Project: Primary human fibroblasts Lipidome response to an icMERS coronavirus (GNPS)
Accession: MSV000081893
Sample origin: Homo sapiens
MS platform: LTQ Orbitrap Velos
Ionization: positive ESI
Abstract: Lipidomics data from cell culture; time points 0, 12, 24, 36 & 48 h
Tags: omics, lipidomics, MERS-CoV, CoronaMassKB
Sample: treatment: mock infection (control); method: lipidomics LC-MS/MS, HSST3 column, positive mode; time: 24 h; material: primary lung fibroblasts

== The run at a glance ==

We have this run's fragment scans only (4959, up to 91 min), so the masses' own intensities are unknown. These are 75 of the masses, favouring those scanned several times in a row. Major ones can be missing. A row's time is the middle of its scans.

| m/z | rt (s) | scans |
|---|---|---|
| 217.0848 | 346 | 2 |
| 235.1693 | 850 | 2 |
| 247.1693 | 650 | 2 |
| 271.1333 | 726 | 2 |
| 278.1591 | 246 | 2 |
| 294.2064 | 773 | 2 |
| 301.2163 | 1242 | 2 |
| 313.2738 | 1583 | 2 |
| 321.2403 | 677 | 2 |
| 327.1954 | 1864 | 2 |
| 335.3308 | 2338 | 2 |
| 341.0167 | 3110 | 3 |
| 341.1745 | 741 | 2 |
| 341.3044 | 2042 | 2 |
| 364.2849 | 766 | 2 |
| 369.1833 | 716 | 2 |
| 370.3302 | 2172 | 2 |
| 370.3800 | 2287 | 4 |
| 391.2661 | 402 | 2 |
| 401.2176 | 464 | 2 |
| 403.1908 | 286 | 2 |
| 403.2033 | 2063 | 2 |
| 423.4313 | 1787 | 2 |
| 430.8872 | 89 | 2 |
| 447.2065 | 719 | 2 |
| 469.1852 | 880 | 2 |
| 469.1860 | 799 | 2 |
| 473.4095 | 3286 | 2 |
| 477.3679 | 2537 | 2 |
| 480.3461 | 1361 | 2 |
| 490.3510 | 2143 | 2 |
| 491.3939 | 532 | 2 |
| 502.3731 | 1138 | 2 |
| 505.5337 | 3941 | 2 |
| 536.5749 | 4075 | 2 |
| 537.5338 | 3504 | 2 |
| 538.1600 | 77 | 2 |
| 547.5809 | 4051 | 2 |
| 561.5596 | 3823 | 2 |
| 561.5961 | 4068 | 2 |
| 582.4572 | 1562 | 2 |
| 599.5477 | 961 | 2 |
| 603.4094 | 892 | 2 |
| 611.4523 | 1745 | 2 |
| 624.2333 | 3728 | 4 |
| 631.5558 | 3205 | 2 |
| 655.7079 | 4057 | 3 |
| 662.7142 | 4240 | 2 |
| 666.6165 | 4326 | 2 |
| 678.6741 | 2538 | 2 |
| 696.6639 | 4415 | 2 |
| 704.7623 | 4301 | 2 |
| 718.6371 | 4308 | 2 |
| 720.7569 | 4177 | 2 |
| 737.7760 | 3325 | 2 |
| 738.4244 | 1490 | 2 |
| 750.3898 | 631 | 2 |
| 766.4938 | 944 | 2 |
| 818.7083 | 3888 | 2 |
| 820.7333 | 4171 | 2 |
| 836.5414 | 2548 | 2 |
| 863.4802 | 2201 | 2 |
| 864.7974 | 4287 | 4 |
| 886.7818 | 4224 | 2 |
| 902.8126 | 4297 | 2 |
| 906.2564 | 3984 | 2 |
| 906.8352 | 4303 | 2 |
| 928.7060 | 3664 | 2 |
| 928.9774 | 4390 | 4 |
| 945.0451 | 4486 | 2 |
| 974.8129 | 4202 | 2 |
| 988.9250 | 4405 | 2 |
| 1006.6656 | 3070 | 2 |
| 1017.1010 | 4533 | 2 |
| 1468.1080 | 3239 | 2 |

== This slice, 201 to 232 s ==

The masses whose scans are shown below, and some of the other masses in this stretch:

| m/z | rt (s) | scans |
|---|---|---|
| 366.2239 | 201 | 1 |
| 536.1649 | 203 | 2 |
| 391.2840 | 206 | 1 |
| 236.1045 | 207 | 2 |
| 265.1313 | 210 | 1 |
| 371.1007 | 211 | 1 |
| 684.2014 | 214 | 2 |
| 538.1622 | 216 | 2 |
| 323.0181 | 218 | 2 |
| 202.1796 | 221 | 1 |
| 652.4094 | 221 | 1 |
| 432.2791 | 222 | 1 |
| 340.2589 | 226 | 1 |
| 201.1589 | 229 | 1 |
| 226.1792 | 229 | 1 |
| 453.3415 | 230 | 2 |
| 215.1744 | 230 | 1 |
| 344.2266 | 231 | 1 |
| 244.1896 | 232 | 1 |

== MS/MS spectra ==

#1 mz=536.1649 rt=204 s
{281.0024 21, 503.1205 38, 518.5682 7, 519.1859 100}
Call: Reads as siloxane background ion. A better scan would help confirm this. Estimated probability 0.93.

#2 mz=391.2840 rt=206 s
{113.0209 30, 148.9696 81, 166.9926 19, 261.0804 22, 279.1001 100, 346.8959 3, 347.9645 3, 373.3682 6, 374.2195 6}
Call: Best ion formula, uncertain: C24H39O4+. A better scan would help confirm this. Much of the strong signal is not assigned to this ion.

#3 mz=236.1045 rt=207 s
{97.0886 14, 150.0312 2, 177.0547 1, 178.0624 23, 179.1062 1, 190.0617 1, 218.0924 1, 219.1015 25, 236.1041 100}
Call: Ranked ion formulas (unconfirmed): C11H14N3O3+, score 0.13; C9H19NO4P+, score 0.10.

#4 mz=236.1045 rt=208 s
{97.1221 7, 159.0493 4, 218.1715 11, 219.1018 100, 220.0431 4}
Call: Ranked ion formulas (unconfirmed): C16H14NO+, score 0.24.

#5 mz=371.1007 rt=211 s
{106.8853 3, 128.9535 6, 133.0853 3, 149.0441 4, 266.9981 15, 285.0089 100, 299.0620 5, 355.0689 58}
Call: Reads as siloxane background ion. A better scan would help confirm this. Estimated probability 0.93.

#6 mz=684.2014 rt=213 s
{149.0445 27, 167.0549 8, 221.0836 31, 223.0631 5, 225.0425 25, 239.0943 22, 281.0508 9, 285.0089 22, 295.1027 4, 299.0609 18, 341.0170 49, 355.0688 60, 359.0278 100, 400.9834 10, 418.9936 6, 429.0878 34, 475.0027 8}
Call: Reads as siloxane background ion. Estimated probability 0.95.

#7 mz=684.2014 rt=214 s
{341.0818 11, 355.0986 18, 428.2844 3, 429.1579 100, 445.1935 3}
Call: Reads as siloxane background ion. A better scan would help confirm this. Estimated probability 0.93.

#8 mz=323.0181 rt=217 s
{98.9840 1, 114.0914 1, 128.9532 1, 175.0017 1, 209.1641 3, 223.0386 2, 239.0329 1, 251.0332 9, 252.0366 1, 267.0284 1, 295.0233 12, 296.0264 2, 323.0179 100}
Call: Ranked ion formulas (unconfirmed): C9H13N2O7P2+, score 0.26. Neutral losses: CO to 295.0233.

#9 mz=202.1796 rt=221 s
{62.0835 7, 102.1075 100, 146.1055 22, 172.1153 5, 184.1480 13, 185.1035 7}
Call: Best ion formula, uncertain: C11H24NO2+. Much of the strong signal is not assigned to this ion.

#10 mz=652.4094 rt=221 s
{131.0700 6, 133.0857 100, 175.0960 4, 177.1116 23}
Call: Likely HO-PEG14-OH, OCCOCCOCCOCCOCCOCCOCCOCCOCCOCCOCCOCCOCCOCCO (C28H58O15, [M+NH4]+). Estimated probability 0.82. Class: Organooxygen compounds.
Structure candidates for C28H58O15 [M+NH4]+, most likely first: HO-PEG14-OH, OCCOCCOCCOCCOCCOCCOCCOCCOCCOCCOCCOCCOCCOCCO (82%) | something else (18%)
Peak assignments: 131.0700: C6H11O3+ | 133.0857: C6H13O3+ from *CCOCCOCCO | 177.1116: C8H17O4+ from *CCOCCOCCOCCO

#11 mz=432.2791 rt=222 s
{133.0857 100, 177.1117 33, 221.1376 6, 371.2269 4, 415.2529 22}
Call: Likely Nonaethylene glycol, OCCOCCOCCOCCOCCOCCOCCOCCOCCO (C18H38O10, [M+NH4]+). Estimated probability 0.77. Class: Organooxygen compounds.
Structure candidates for C18H38O10 [M+NH4]+, most likely first: Nonaethylene glycol, OCCOCCOCCOCCOCCOCCOCCOCCOCCO (77%) | something else (23%)
Peak assignments: 133.0857: C6H13O3+ from *CCOCCOCCO | 177.1117: C8H17O4+ from *CCOCCOCCOCCO | 221.1376: C10H21O5+ from *CCOCCOCCOCCOCCO | 371.2269: C16H35O9+ from *OCCOCCOCCOCCOCCOCCOCCOCCO | 415.2529: C18H39O10+ (loss of NH3)

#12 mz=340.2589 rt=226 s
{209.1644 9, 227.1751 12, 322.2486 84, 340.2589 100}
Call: Likely O=C1CCCCCNC(=O)CCCCCNC(=O)CCCCCN1 (C18H33N3O3, [M+H]+). Estimated probability 0.75. Class: Lactams.
Structure candidates for C18H33N3O3 [M+H]+, most likely first: O=C1CCCCCNC(=O)CCCCCNC(=O)CCCCCN1 (75%) | something else (25%)
Peak assignments: 209.1644: C12H21N2O+ (loss of C6H13NO2) | 227.1751: C12H23N2O2+ (loss of C6H11NO) | 322.2486: C18H32N3O2+ (loss of H2O) | 340.2589: C18H34N3O3+ precursor

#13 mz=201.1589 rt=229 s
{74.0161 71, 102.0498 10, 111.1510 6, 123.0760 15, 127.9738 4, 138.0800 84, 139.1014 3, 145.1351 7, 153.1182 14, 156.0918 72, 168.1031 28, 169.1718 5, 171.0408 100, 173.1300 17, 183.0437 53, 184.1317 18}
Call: Best ion formula, uncertain: C10H21N2O2+. A better scan would help confirm this. Much of the strong signal is not assigned to this ion.

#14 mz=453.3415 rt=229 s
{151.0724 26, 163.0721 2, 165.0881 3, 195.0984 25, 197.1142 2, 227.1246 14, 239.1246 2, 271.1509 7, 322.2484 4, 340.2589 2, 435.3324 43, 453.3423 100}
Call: Tentatively O=C1CCCCCNC(=O)CCCCCNC(=O)CCCCCNC(=O)CCCCCN1 (C24H44N4O4, [M+H]+). A better scan would help confirm this. Estimated probability 0.57.
Structure candidates for C24H44N4O4 [M+H]+, most likely first: O=C1CCCCCNC(=O)CCCCCNC(=O)CCCCCNC(=O)CCCCCN1 (57%) | something else (43%)
Peak assignments: 151.0724: C4H11N2O4+ | 163.0721: C5H11N2O4+ | 165.0881: C5H13N2O4+ | 322.2484: C18H32N3O2+ (loss of C6H13NO2) | 340.2589: C18H34N3O3+ (loss of C6H11NO) | 435.3324: C24H43N4O3+ (loss of H2O) | 453.3423: C24H45N4O4+ precursor

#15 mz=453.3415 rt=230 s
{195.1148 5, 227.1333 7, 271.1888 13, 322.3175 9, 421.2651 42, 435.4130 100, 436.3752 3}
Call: Composition C24H45N4O4+; not identified further. A better scan would help confirm this. Much of the strong signal is not assigned to this ion.

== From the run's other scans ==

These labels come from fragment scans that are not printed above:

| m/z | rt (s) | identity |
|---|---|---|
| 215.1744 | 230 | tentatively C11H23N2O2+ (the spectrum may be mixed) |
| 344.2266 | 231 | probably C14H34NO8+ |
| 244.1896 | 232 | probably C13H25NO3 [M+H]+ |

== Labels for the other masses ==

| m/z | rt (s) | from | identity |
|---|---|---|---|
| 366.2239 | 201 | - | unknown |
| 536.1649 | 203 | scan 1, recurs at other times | probably a siloxane background ion (perhaps background, or a peak's tail) |
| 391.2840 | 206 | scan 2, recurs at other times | tentatively C24H39O4+ (the spectrum may be mixed) (perhaps background, or a peak's tail) |
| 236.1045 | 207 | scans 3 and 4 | unknown |
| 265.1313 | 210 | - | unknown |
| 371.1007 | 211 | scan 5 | probably a siloxane background ion |
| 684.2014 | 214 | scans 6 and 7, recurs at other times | probably a siloxane background ion (perhaps background, or a peak's tail) |
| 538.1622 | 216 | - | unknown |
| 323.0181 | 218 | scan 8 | unknown |
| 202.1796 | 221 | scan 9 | tentatively C11H24NO2+ (the spectrum may be mixed) |
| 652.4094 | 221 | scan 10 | likely HO-PEG14-OH, C28H58O15 [M+NH4]+, usually a lab contaminant |
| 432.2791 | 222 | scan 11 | likely Nonaethylene glycol, C18H38O10 [M+NH4]+, usually a lab contaminant |
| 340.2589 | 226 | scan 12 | likely O=C1CCCCCNC(=O)CCCCCNC(=O)CCCCCN1, C18H33N3O3 [M+H]+, usually a lab contaminant |
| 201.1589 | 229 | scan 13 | tentatively C10H21N2O2+ (the spectrum may be mixed) |
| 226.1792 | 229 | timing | probably [M+H-H2O]+ of the molecule that gives 244.1896 (C13H25NO3) |
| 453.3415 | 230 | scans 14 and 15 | tentatively O=C1CCCCCNC(=O)CCCCCNC(=O)CCCCCNC(=O)CCCCCN1, C24H44N4O4 [M+H]+, usually a lab contaminant |

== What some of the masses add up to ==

- At 232 s, 2 masses probably come from one molecule, C13H25NO3: 244.1896 [M+H]+ and 226.1792 [M+H-H2O]+.